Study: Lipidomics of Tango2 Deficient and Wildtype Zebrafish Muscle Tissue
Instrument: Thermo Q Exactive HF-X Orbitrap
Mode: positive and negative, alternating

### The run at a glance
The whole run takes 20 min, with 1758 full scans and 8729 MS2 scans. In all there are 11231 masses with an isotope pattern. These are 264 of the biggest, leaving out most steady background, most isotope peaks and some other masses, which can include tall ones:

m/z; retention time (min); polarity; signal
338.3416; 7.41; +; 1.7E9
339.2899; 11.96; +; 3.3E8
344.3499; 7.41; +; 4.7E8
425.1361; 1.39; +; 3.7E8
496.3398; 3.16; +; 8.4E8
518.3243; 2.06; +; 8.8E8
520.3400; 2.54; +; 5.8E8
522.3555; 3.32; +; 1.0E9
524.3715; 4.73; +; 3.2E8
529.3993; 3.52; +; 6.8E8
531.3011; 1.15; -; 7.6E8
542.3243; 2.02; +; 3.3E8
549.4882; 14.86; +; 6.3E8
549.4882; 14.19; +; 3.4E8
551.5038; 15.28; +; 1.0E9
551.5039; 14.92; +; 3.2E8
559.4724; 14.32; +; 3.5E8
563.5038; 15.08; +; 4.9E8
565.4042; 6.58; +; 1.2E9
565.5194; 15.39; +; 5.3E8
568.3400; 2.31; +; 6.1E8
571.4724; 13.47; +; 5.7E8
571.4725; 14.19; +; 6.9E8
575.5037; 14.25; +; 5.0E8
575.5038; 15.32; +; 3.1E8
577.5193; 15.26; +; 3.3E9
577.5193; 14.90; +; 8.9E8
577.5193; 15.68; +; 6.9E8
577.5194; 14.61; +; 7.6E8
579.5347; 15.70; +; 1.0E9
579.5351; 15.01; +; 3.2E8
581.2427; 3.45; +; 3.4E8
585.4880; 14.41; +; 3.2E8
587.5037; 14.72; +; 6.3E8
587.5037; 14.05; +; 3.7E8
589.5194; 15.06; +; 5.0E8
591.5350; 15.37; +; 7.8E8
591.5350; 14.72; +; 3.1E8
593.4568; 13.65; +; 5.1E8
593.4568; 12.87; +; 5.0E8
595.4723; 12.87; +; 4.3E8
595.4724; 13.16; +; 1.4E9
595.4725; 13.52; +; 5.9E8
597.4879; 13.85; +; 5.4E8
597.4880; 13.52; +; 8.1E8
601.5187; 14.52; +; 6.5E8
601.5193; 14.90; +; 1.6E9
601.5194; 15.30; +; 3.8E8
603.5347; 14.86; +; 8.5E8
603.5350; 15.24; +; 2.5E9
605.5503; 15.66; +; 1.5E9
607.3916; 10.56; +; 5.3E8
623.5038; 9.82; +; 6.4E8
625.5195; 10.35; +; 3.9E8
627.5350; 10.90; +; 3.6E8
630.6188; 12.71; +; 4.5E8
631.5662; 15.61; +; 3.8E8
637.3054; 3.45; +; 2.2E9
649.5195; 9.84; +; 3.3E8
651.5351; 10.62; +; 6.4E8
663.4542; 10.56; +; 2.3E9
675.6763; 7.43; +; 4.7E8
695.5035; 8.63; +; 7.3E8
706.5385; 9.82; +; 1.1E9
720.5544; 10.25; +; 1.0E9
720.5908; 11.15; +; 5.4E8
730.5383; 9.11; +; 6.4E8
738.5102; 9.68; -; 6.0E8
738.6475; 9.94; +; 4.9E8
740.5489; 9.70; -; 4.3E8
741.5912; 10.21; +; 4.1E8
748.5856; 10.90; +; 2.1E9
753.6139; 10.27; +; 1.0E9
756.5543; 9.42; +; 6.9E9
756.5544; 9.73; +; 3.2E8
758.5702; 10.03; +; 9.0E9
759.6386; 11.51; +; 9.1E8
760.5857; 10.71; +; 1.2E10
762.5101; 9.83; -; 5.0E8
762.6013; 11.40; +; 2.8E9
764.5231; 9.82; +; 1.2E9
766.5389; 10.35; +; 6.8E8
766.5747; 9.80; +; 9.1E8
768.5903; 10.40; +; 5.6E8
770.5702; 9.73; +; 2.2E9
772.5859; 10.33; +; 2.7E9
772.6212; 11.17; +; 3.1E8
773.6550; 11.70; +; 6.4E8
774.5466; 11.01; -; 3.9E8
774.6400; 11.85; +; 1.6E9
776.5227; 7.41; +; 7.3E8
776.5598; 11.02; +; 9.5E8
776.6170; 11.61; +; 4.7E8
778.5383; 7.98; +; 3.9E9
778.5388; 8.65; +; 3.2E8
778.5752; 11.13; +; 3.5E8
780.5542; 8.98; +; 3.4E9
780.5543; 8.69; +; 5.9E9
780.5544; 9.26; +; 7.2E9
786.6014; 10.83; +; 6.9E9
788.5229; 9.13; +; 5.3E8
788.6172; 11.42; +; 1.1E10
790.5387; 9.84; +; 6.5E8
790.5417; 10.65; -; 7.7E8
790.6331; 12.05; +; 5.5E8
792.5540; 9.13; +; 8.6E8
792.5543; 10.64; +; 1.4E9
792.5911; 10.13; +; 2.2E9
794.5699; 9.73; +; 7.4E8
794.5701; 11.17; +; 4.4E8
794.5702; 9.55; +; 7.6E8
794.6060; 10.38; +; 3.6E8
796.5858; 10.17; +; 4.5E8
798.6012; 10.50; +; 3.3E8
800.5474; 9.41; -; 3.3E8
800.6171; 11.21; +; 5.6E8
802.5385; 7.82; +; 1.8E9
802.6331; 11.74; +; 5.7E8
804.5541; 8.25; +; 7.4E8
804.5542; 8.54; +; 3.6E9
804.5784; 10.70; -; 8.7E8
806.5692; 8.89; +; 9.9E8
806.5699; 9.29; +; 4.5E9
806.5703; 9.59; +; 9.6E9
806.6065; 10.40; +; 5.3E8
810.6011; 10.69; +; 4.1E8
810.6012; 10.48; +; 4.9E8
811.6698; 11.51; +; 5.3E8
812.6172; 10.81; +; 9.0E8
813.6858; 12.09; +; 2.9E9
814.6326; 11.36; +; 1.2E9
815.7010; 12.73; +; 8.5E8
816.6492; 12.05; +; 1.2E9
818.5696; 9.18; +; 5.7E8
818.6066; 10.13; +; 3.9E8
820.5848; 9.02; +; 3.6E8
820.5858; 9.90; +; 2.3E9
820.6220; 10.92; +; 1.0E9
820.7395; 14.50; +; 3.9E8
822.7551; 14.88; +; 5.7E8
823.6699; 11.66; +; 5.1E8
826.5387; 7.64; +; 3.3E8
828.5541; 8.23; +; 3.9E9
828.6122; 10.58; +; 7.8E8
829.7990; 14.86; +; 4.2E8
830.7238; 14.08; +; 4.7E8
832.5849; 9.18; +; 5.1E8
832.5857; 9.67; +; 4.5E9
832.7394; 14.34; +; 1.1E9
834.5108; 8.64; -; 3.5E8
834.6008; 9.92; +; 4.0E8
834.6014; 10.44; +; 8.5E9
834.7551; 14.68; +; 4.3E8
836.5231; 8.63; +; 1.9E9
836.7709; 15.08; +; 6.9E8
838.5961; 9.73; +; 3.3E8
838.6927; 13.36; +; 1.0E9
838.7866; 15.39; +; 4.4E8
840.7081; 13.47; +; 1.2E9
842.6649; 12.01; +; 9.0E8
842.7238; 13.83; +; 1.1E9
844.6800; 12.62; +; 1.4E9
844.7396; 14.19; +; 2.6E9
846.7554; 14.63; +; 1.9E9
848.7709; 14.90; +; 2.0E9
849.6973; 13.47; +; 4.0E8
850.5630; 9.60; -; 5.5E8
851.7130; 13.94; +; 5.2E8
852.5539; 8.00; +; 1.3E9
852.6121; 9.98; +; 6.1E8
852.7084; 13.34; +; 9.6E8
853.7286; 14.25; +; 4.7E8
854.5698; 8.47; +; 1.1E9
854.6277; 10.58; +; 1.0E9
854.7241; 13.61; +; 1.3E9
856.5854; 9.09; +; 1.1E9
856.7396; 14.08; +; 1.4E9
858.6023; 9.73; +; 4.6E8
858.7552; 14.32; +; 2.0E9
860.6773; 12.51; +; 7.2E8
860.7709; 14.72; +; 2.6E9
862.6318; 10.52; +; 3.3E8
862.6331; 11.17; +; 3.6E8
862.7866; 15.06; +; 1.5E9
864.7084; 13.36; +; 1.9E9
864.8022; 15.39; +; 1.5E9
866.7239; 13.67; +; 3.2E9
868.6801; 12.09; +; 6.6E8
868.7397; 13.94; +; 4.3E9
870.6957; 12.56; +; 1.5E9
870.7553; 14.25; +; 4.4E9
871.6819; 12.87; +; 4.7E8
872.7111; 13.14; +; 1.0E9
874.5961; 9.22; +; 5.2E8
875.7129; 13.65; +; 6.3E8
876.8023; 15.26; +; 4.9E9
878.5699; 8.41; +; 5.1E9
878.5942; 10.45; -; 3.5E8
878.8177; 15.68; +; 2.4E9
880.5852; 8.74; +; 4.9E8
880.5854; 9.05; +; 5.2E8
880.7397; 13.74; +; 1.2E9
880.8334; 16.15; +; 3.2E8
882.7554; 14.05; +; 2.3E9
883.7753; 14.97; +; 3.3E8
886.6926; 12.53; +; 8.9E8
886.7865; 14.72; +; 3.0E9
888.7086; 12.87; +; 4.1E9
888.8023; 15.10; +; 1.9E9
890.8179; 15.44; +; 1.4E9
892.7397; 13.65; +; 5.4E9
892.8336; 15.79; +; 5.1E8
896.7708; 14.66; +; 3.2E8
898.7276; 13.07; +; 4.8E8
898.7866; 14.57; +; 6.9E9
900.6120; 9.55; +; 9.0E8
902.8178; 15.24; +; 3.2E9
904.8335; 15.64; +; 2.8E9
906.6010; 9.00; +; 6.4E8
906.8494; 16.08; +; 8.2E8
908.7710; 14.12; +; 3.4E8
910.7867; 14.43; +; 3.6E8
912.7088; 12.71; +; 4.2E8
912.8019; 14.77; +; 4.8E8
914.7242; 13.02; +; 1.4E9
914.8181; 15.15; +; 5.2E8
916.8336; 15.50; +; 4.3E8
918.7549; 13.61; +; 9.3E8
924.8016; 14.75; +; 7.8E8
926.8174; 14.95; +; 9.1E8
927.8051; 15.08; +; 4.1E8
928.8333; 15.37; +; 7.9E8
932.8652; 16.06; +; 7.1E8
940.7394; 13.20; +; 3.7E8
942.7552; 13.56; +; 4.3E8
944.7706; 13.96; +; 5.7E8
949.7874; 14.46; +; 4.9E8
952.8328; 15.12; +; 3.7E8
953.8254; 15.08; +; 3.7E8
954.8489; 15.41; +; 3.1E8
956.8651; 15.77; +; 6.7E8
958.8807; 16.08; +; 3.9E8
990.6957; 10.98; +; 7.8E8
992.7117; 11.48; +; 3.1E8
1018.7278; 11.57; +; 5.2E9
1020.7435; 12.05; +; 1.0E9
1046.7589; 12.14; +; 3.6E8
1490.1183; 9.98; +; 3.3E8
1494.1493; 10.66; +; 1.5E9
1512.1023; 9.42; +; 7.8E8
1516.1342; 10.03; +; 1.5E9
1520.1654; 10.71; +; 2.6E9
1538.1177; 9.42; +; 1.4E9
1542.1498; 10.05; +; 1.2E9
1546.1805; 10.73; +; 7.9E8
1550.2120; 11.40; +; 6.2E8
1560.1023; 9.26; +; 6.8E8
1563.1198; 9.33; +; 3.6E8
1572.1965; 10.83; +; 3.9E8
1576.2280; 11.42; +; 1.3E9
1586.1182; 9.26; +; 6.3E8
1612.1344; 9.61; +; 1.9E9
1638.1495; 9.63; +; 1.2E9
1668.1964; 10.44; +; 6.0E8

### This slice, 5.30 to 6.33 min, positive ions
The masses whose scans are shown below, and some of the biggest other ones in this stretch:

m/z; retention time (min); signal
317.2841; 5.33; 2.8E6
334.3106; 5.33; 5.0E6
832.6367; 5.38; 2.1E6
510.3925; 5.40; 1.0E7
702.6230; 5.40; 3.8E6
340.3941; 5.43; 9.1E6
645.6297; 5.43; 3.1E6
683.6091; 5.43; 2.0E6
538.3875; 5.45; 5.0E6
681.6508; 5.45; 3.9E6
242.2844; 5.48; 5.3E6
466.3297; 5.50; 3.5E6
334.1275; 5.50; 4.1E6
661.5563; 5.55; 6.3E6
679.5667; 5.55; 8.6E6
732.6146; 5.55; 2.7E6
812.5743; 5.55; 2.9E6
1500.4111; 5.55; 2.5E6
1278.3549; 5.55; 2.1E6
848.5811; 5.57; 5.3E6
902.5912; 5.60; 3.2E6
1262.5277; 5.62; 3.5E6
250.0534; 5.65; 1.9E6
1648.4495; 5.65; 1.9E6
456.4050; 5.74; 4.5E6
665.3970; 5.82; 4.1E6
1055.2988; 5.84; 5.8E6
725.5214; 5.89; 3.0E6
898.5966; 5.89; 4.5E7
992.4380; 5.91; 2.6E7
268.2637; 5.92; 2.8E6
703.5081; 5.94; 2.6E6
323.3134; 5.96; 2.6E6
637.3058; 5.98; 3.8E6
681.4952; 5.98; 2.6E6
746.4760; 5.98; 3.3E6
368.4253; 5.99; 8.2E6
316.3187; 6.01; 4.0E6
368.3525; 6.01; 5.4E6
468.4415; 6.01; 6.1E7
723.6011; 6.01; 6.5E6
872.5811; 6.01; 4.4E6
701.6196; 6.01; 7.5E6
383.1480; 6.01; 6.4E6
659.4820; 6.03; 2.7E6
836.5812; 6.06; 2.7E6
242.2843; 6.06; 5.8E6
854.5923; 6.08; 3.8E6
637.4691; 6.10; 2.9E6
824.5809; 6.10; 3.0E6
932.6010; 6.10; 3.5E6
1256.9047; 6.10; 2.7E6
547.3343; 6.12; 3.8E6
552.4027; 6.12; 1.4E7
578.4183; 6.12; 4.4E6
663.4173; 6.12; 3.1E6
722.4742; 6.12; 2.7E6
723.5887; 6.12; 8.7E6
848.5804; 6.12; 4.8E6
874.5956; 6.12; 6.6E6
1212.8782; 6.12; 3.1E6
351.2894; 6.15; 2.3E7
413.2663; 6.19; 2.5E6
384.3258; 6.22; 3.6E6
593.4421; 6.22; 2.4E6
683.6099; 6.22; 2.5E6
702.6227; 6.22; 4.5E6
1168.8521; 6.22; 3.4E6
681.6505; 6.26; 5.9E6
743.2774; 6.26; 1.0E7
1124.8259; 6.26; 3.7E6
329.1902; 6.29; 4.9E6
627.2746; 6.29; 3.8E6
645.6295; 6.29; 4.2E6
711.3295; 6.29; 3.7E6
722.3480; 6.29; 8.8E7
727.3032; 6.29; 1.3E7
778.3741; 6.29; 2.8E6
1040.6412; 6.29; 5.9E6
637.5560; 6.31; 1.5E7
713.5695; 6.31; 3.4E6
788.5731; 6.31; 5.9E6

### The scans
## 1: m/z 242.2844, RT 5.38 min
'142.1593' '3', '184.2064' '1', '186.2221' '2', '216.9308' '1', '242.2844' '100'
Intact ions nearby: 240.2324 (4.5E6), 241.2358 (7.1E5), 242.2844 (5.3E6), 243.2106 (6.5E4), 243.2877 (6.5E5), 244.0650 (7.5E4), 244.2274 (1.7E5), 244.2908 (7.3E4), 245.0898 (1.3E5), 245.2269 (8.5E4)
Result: [M]+ of C16H36N; best candidate, uncertain: Tetrabutylammonium, CCCC[N+](CCCC)(CCCC)CCCC. Class: Organonitrogen compounds.
Assigned peaks: m/z 242.2844 C16H36N+ precursor | m/z 186.2221 C12H28N+ | m/z 184.2064 C12H26N+ | m/z 142.1593 C9H20N+
Candidates for C16H36N [M]+, with the chance of each: Tetrabutylammonium, CCCC[N+](CCCC)(CCCC)CCCC (0.54) | none of these (0.46)

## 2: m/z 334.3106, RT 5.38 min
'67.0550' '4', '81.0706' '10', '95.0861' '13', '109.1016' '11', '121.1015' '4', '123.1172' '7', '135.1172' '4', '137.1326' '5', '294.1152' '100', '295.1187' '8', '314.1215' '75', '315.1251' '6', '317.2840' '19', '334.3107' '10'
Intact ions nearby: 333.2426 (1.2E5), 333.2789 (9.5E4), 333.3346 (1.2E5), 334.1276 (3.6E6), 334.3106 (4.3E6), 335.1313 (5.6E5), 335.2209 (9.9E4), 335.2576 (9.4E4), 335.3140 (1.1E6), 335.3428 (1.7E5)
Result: Ion formula probably C22H40NO+. Much of the strong signal is not assigned to this ion.

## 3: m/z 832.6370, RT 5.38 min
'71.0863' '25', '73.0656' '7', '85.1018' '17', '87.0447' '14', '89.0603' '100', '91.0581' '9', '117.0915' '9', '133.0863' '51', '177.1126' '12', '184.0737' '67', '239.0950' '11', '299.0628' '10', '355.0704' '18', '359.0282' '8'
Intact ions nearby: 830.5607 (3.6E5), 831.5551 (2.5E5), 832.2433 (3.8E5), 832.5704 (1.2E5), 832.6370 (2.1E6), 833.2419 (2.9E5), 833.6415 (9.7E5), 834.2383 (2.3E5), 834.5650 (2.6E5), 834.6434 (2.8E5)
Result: Likely siloxane background ion. This scan alone may not settle the call.

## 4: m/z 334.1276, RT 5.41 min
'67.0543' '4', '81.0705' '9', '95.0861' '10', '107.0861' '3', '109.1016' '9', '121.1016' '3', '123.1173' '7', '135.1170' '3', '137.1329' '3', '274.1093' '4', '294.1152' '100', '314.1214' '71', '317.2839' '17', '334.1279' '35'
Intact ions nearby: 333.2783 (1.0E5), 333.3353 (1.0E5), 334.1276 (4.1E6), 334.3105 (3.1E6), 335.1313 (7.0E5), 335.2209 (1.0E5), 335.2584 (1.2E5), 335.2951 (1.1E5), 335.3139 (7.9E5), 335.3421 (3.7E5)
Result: Neutral losses: HF to 314.1214. Low-mass fragments fit 123.1173 C9H15+, 109.1016 C8H13+, 95.0861 C7H11+, 81.0705 C6H9+.

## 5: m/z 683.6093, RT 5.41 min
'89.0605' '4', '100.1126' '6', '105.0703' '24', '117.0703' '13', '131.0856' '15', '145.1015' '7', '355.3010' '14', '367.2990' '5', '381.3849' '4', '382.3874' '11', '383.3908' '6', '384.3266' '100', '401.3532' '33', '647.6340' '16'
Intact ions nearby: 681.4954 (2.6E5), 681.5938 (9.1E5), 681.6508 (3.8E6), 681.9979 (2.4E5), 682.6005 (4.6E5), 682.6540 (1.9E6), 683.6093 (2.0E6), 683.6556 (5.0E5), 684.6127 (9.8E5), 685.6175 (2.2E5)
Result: Formula candidates: C44H79N2O3+ 0.89. The first would be C44H78N2O3 as [M+H]+. If C44H79N2O3+: peaks explained: 401.3532 C26H45N2O+, 384.3266 C26H42NO+, 383.3908 C25H51O2+, 381.3849 C24H49N2O+, 355.3010 C25H39O+, 145.1015 C11H13+, 131.0856 C10H11+, 117.0703 C9H9+, 105.0703 C8H9+, 100.1126 C6H14N+.

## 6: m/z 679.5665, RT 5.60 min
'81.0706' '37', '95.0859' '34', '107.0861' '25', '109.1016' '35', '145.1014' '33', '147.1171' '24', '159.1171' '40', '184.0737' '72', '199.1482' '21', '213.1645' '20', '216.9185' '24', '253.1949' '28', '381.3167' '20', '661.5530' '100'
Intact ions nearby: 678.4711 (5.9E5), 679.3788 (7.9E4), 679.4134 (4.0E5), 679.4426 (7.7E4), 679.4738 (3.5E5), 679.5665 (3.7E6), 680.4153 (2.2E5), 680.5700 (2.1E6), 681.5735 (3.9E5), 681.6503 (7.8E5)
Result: Low-mass fragments fit 159.1171 C12H15+, 147.1171 C11H15+, 145.1014 C11H13+, 109.1016 C8H13+, 107.0861 C8H11+, 95.0859 C7H11+, 81.0706 C6H9+.

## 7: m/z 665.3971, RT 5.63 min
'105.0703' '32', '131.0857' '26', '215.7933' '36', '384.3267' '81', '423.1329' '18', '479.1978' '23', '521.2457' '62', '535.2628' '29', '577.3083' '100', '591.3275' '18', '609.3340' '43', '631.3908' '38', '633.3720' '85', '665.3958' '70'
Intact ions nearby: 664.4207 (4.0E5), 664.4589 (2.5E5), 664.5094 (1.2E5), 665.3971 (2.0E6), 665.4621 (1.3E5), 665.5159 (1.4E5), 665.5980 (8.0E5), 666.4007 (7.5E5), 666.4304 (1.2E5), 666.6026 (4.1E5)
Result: Neutral losses: CH4O to 633.3720. Low-mass fragments fit 131.0857 C10H11+, 105.0703 C8H9+.

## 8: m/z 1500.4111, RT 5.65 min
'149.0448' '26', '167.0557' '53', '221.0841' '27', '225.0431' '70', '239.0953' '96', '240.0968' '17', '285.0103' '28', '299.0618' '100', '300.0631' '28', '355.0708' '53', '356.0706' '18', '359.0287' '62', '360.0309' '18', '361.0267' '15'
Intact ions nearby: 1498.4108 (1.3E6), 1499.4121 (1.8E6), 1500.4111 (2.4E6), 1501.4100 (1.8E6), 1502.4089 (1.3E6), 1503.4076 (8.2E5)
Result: Likely siloxane background ion.

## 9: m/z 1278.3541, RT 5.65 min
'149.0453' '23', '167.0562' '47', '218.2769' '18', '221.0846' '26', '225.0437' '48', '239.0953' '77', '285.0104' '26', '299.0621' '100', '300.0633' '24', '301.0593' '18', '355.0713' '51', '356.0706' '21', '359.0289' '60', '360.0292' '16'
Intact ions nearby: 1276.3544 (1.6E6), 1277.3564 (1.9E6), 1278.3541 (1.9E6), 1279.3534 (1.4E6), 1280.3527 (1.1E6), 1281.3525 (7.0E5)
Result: Low-mass fragments fit 149.0453 C5H9O5+.

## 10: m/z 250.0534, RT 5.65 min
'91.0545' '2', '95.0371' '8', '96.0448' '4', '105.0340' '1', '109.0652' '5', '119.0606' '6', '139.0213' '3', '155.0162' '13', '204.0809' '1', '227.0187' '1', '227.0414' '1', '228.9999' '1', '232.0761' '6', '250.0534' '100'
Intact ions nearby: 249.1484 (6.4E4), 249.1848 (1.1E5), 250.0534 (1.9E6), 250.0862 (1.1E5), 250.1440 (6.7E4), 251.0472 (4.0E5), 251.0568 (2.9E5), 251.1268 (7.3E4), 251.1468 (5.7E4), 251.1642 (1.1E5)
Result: Low-mass fragments fit 109.0652 C7H9O+, 96.0448 C5H6NO+, 91.0545 C7H7+.

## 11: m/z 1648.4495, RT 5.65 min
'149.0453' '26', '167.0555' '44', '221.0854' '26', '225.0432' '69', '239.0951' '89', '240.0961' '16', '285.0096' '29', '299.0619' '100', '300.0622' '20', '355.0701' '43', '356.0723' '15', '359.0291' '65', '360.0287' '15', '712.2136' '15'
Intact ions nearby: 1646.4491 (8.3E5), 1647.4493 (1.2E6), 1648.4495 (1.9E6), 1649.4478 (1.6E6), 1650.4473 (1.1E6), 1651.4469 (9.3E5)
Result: Likely siloxane background ion.

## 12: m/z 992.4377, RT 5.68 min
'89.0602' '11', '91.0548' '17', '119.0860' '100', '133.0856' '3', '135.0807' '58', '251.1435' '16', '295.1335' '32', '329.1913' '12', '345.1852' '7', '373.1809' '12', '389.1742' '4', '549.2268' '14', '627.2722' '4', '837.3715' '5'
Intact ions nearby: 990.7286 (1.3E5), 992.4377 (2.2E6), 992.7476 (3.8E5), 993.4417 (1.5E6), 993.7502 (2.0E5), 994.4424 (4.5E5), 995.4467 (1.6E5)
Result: Low-mass fragments fit 135.0807 C9H11O+, 119.0860 C9H11+, 91.0548 C7H7+, 89.0602 C4H9O2+. Commonly read as 91.0548 (benzyl or tropylium), though other structures fit.

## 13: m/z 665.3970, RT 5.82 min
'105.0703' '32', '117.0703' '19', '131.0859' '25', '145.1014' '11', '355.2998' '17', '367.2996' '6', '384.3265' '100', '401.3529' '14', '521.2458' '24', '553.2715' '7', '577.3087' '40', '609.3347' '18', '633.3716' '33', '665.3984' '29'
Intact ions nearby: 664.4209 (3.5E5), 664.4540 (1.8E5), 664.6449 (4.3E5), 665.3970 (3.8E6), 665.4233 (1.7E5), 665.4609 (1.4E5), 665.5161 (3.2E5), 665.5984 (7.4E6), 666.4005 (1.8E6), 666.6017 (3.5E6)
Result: Neutral losses: CH4O to 633.3716. Low-mass fragments fit 145.1014 C11H13+, 131.0859 C10H11+, 117.0703 C9H9+, 105.0703 C8H9+. The spectrum may be mixed.

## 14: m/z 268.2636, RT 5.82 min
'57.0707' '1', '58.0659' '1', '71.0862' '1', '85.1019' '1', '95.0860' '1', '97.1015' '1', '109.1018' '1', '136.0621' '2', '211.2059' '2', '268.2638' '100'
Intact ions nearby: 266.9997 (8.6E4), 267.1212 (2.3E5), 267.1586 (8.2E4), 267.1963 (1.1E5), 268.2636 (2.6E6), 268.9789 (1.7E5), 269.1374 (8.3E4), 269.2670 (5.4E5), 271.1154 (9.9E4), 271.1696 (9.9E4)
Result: Ion formula C17H34NO+; adduct and structure open.
Assigned peaks: m/z 268.2638 C17H34NO+ precursor | m/z 211.2059 C14H27O+ | m/z 109.1018 C8H13+ | m/z 97.1015 C7H13+ | m/z 95.0860 C7H11+ | m/z 85.1019 C6H13+ | m/z 71.0862 C5H11+ | m/z 58.0659 C3H8N+ | m/z 57.0707 C4H9+

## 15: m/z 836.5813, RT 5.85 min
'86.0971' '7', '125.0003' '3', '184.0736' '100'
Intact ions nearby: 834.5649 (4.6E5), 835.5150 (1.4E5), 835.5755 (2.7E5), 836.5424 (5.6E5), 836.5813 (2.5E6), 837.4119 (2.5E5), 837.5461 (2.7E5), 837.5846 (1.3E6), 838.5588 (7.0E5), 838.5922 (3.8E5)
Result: Ion formula probably C47H83NO9P+.
Assigned peaks: m/z 184.0736 C5H15NO4P+ | m/z 86.0971 C5H12N+

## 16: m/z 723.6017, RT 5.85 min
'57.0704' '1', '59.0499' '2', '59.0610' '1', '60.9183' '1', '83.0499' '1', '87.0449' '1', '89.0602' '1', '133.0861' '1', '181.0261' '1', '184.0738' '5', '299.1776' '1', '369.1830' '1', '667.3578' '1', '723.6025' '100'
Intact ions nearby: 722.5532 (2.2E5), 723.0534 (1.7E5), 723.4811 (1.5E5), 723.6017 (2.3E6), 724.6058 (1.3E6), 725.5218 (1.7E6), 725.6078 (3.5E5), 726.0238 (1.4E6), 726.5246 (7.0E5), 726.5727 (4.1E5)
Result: Low-mass fragments fit 89.0602 C4H9O2+, 87.0449 C4H7O2+, 83.0499 C5H7O+, 59.0610 C2H7N2+, 59.0499 C3H7O+, 57.0704 C4H9+. Commonly read as 89.0602 (polyethylene glycol unit), though other structures fit.

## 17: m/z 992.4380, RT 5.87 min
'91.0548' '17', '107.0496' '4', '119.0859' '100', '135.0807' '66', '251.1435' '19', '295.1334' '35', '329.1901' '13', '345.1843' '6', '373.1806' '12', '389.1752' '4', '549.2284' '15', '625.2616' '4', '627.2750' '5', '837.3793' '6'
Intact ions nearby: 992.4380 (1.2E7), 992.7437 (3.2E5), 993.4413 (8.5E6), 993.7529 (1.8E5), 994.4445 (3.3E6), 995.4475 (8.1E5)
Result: Low-mass fragments fit 135.0807 C9H11O+, 119.0859 C9H11+, 91.0548 C7H7+. Commonly read as 91.0548 (benzyl or tropylium), though other structures fit.

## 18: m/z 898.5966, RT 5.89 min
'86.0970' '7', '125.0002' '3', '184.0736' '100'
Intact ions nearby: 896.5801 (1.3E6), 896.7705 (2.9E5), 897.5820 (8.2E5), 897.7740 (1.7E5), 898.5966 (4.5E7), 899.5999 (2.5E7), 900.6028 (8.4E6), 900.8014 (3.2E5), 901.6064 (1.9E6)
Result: Likely the lipid PC 44:10;O (C52H84NO9P, [M+H]+).
Assigned peaks: m/z 184.0736 C5H15NO4P+ | m/z 86.0970 C5H12N+

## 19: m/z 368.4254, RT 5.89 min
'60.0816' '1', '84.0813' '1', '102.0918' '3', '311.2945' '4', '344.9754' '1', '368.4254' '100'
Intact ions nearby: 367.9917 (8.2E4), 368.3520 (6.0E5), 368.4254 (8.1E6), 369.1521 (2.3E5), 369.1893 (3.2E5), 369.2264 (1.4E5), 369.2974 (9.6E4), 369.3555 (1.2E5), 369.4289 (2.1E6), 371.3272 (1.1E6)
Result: Ion formula probably C25H54N+. This scan alone may not settle the call.

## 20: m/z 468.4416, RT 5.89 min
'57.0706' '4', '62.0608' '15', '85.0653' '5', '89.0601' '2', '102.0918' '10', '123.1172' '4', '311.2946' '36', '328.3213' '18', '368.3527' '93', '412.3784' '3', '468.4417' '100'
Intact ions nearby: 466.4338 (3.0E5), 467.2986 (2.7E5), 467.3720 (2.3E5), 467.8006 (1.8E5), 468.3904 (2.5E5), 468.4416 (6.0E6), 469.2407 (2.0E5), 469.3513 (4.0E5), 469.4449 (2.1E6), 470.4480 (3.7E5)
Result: [M+H]+ of C29H57NO3; probably CCCCCCCCCCCCCCCCCC(=O)OCCN1C(C)(C)CC(O)CC1(C)C or a near isomer. Class: Fatty Acyls.
Assigned peaks: m/z 468.4417 C29H58NO3+ precursor | m/z 368.3527 C23H46NO2+ | m/z 328.3213 C20H42NO2+ | m/z 311.2946 C20H39O2+ | m/z 123.1172 C9H15+ | m/z 102.0918 C5H12NO+ | m/z 85.0653 C5H9O+ | m/z 62.0608 C2H8NO+

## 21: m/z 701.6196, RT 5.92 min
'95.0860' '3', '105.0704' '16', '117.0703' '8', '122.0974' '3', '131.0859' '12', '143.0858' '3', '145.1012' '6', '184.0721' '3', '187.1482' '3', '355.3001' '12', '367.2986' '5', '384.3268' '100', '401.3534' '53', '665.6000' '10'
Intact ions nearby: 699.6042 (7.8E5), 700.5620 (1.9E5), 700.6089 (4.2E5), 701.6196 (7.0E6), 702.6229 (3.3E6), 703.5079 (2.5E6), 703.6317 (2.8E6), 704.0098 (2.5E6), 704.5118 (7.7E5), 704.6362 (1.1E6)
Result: Ion formula probably C44H81N2O4+.
Assigned peaks: m/z 665.6000 C44H77N2O2+ | m/z 401.3534 C26H45N2O+ | m/z 384.3268 C26H42NO+ | m/z 355.3001 C25H39O+ | m/z 145.1012 C11H13+ | m/z 131.0859 C10H11+ | m/z 117.0703 C9H9+ | m/z 105.0704 C8H9+
Candidates for C44H80N2O4 [M+H]+, with the chance of each: CCCCCCC(O)CCCCCCCCCCC(=O)NCc1cccc(CNC(=O)CCCCCCCCCCC(O)CCCCCC)c1 (0.43) | none of these (0.57)

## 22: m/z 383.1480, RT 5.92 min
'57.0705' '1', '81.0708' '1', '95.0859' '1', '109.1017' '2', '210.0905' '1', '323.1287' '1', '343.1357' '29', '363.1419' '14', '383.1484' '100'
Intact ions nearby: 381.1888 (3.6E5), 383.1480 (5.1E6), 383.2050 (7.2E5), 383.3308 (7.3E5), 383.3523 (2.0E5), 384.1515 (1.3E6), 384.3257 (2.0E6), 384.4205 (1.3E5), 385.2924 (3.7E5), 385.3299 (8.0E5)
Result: Neutral losses: HF to 363.1419. Low-mass fragments fit 109.1017 C8H13+.

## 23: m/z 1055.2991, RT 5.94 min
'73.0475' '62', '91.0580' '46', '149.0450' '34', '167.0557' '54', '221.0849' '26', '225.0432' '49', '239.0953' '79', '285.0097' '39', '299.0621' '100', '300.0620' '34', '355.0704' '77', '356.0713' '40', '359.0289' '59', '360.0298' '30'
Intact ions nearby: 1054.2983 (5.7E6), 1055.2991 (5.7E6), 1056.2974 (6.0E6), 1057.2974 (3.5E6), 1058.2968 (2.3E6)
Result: Low-mass fragments fit 149.0450 C5H9O5+.

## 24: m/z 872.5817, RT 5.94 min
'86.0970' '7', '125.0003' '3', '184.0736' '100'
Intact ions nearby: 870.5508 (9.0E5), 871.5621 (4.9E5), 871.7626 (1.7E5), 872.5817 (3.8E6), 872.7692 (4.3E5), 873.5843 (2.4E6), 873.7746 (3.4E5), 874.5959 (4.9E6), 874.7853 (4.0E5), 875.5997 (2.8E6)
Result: Likely the lipid PC 42:9;O (C50H82NO9P, [M+H]+).
Assigned peaks: m/z 184.0736 C5H15NO4P+ | m/z 86.0970 C5H12N+

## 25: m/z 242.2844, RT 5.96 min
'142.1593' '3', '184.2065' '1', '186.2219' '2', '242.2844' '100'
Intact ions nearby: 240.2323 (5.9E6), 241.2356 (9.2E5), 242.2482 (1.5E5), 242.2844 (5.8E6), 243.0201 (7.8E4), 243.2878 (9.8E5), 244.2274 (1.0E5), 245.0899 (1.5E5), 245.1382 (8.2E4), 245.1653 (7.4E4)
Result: [M]+ of C16H36N; best candidate, uncertain: Tetrabutylammonium, CCCC[N+](CCCC)(CCCC)CCCC. Class: Organonitrogen compounds.
Assigned peaks: m/z 242.2844 C16H36N+ precursor | m/z 186.2219 C12H28N+ | m/z 184.2065 C12H26N+ | m/z 142.1593 C9H20N+
Candidates for C16H36N [M]+, with the chance of each: Tetrabutylammonium, CCCC[N+](CCCC)(CCCC)CCCC (0.54) | none of these (0.46)

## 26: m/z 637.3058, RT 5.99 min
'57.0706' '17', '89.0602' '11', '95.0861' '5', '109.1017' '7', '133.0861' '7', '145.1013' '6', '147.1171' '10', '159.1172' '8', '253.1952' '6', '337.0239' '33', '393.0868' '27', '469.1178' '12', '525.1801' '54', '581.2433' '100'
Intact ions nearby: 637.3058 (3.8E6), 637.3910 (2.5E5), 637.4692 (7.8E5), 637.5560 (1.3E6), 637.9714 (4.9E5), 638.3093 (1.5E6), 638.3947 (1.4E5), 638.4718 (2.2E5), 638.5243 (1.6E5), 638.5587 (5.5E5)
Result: Ion C33H51O8P2+, likely [M+H]+ of C33H50O8P2; structure open.
Assigned peaks: m/z 581.2433 C29H43O8P2+ | m/z 469.1178 C21H27O8P2+ | m/z 393.0868 C15H23O8P2+ | m/z 337.0239 C11H15O8P2+ | m/z 253.1952 C19H25+ | m/z 159.1172 C12H15+ | m/z 147.1171 C11H15+ | m/z 145.1013 C11H13+ | m/z 109.1017 C8H13+ | m/z 95.0861 C7H11+ | m/z 57.0706 C4H9+
Candidates for C33H50O8P2 [M+H]+, with the chance of each: CC(C)(C)c1ccc(OP2(=O)OCC3(CO2)COP(=O)(Oc2ccc(C(C)(C)C)cc2C(C)(C)C)OC3)c(C(C)(C)C)c1 (0.37) | none of these (0.63)

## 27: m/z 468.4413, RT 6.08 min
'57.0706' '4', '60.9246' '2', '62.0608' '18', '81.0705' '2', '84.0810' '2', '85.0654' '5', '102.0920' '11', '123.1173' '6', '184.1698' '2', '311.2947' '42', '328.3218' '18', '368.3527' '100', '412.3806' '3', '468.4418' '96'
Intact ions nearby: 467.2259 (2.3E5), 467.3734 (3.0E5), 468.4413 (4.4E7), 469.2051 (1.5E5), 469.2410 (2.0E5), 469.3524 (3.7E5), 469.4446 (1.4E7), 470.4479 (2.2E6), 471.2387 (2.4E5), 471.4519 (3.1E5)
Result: [M+H]+ of C29H57NO3; probably CCCCCCCCCCCCCCCCCC(=O)OCCN1C(C)(C)CC(O)CC1(C)C or a near isomer. Class: Fatty Acyls.
Assigned peaks: m/z 468.4418 C29H58NO3+ precursor | m/z 368.3527 C23H46NO2+ | m/z 328.3218 C20H42NO2+ | m/z 311.2947 C20H39O2+ | m/z 123.1173 C9H15+ | m/z 102.0920 C5H12NO+ | m/z 85.0654 C5H9O+ | m/z 62.0608 C2H8NO+

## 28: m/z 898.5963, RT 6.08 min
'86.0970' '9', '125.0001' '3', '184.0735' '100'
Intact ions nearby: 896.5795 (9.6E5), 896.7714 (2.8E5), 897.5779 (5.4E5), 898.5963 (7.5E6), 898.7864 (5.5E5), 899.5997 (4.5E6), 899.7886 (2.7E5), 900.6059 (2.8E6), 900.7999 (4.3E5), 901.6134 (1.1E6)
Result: Likely the lipid PC 44:10;O (C52H84NO9P, [M+H]+).
Assigned peaks: m/z 184.0735 C5H15NO4P+ | m/z 86.0970 C5H12N+

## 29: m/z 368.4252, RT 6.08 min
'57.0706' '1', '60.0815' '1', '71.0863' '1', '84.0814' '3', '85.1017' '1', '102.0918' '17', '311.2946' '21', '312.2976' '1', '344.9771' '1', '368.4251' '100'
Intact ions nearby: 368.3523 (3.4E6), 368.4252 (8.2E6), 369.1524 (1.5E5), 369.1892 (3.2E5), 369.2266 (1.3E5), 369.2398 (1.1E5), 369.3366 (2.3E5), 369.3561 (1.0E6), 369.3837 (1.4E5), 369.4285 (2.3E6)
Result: Ion formula probably C25H54N+. This scan alone may not settle the call.

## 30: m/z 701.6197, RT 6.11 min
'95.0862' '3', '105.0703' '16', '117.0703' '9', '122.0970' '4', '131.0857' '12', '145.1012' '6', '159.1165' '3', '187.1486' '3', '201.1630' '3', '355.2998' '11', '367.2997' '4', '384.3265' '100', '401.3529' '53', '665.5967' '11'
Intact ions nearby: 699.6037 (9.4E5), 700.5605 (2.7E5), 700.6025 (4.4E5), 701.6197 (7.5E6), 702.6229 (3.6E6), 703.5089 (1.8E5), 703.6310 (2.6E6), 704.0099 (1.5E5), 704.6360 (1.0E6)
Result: Ion formula probably C44H81N2O4+. Class: Fatty Acyls.
Assigned peaks: m/z 401.3529 C26H45N2O+ | m/z 384.3265 C26H42NO+ | m/z 355.2998 C25H39O+ | m/z 145.1012 C11H13+ | m/z 131.0857 C10H11+ | m/z 117.0703 C9H9+ | m/z 105.0703 C8H9+
Candidates for C44H80N2O4 [M+H]+, with the chance of each: CCCCCCC(O)CCCCCCCCCCC(=O)NCc1cccc(CNC(=O)CCCCCCCCCCC(O)CCCCCC)c1 (0.43) | none of these (0.57)

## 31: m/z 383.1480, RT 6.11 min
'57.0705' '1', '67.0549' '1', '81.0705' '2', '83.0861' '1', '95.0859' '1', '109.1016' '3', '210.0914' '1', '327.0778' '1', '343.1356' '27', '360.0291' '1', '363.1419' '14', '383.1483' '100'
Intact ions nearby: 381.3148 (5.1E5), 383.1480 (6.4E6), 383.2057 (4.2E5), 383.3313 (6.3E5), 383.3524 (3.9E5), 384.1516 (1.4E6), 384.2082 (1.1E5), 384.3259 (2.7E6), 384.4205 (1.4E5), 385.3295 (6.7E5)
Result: Neutral losses: HF to 363.1419. Low-mass fragments fit 109.1016 C8H13+, 81.0705 C6H9+.

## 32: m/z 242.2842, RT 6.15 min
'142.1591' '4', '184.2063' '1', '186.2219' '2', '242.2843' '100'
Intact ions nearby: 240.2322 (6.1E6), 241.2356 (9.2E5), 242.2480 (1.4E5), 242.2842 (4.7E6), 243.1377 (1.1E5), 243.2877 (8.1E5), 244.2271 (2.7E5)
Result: [M]+ of C16H36N; best candidate, uncertain: Tetrabutylammonium, CCCC[N+](CCCC)(CCCC)CCCC. Class: Organonitrogen compounds.
Assigned peaks: m/z 242.2843 C16H36N+ precursor | m/z 186.2219 C12H28N+ | m/z 184.2063 C12H26N+ | m/z 142.1591 C9H20N+
Candidates for C16H36N [M]+, with the chance of each: Tetrabutylammonium, CCCC[N+](CCCC)(CCCC)CCCC (0.54) | none of these (0.46)

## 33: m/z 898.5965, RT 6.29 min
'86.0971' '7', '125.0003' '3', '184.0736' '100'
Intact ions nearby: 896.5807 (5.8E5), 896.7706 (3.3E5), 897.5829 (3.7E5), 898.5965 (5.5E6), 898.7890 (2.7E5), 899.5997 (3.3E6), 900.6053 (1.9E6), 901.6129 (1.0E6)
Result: Likely the lipid PC 44:10;O (C52H84NO9P, [M+H]+).
Assigned peaks: m/z 184.0736 C5H15NO4P+ | m/z 86.0971 C5H12N+

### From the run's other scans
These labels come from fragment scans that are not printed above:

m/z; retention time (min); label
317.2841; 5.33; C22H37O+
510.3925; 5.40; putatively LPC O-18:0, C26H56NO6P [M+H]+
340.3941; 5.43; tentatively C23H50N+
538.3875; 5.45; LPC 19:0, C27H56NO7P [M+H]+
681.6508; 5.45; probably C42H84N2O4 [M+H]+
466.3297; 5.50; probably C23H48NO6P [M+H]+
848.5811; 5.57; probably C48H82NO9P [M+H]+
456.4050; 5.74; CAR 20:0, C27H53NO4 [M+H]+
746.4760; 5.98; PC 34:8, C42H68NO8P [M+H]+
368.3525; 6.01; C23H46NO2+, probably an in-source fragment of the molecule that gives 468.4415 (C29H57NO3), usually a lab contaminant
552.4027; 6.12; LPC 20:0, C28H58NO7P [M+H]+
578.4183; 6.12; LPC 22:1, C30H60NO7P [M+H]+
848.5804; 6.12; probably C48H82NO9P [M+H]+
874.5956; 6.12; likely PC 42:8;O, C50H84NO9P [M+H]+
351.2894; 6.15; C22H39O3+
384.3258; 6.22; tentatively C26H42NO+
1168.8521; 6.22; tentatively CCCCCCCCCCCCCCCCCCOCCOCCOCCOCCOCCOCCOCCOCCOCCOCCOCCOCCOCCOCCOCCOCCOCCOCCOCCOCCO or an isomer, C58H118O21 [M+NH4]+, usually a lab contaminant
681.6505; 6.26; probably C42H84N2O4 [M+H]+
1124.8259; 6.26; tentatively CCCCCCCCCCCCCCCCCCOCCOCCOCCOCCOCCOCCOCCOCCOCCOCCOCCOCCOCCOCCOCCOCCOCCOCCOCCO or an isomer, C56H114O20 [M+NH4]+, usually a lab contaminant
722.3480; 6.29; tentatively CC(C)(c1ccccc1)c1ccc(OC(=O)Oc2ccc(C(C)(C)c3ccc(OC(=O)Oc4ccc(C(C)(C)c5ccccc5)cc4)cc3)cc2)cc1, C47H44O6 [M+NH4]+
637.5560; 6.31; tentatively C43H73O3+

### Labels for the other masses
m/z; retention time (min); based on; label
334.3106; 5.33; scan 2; tentatively C22H40NO+ (the spectrum may be mixed)
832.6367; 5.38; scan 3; probably a siloxane background ion
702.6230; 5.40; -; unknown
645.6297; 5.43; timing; probably [M+H-2H2O]+ of the molecule that gives 681.6508 (C42H84N2O4)
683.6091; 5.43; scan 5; unknown
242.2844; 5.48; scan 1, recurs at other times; tentatively Tetrabutylammonium, C16H36N [M]+, usually a lab contaminant (perhaps background, or a peak's tail)
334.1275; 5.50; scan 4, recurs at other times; unknown (perhaps background, or a peak's tail)
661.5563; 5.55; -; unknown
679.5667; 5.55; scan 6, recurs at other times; unknown (perhaps background, or a peak's tail)
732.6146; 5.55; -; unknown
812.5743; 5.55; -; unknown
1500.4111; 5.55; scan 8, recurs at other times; probably a siloxane background ion (perhaps background, or a peak's tail)
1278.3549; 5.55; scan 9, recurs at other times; unknown (perhaps background, or a peak's tail)
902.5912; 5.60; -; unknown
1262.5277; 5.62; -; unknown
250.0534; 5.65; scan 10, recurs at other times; unknown (perhaps background, or a peak's tail)
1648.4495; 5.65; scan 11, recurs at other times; probably a siloxane background ion (perhaps background, or a peak's tail)
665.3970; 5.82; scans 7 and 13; unknown
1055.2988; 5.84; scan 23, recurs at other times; unknown (perhaps background, or a peak's tail)
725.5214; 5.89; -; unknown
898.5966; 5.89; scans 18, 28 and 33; likely PC 44:10;O, C52H84NO9P [M+H]+
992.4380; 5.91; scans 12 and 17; unknown
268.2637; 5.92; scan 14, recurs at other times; C17H34NO+ (perhaps background, or a peak's tail)
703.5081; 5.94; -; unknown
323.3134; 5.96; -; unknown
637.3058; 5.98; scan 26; probably C33H50O8P2 [M+H]+
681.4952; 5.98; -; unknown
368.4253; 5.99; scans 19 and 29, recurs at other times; tentatively C25H54N+ (perhaps background, or a peak's tail)
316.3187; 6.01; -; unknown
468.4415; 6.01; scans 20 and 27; likely CCCCCCCCCCCCCCCCCC(=O)OCCN1C(C)(C)CC(O)CC1(C)C or an isomer, C29H57NO3 [M+H]+, usually a lab contaminant
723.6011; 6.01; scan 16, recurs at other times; unknown (perhaps background, or a peak's tail)
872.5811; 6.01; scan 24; likely PC 42:9;O, C50H82NO9P [M+H]+
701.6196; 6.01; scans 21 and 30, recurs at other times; tentatively C44H81N2O4+ (perhaps background, or a peak's tail)
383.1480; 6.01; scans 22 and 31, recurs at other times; unknown (perhaps background, or a peak's tail)
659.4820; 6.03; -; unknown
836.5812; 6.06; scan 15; tentatively C47H83NO9P+
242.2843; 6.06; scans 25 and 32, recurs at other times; tentatively Tetrabutylammonium, C16H36N [M]+, usually a lab contaminant (perhaps background, or a peak's tail)
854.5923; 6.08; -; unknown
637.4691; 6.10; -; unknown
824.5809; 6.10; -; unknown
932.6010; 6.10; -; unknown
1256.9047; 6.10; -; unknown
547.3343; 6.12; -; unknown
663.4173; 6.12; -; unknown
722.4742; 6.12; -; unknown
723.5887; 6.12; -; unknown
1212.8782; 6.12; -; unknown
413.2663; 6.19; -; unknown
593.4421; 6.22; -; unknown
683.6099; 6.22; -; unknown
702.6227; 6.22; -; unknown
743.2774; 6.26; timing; probably [M+K]+ of the molecule that gives 722.3480 (C47H44O6)
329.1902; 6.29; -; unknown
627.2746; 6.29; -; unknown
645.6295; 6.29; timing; probably [M+H-2H2O]+ of the molecule that gives 681.6505 (C42H84N2O4)
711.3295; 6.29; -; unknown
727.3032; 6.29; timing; probably [M+Na]+ of the molecule that gives 722.3480 (C47H44O6)
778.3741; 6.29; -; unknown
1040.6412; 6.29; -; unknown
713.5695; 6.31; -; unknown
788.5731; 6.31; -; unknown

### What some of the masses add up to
- At 5.45 min, 2 masses probably come from one molecule, C42H84N2O4: 681.6508 [M+H]+ and 645.6297 [M+H-2H2O]+.
- At 6.01 min, 2 masses probably come from one molecule, likely CCCCCCCCCCCCCCCCCC(=O)OCCN1C(C)(C)CC(O)CC1(C)C or an isomer (C29H57NO3), usually a lab contaminant: 468.4415 [M+H]+ and 368.3525 fragment.
- At 6.26 min, 2 masses probably come from one molecule, C42H84N2O4: 681.6505 [M+H]+ and 645.6295 [M+H-2H2O]+.
- At 6.29 min, 3 masses probably come from one molecule, tentatively CC(C)(c1ccccc1)c1ccc(OC(=O)Oc2ccc(C(C)(C)c3ccc(OC(=O)Oc4ccc(C(C)(C)c5ccccc5)cc4)cc3)cc2)cc1 (C47H44O6): 722.3480 [M+NH4]+, 727.3032 [M+Na]+ and 743.2774 [M+K]+.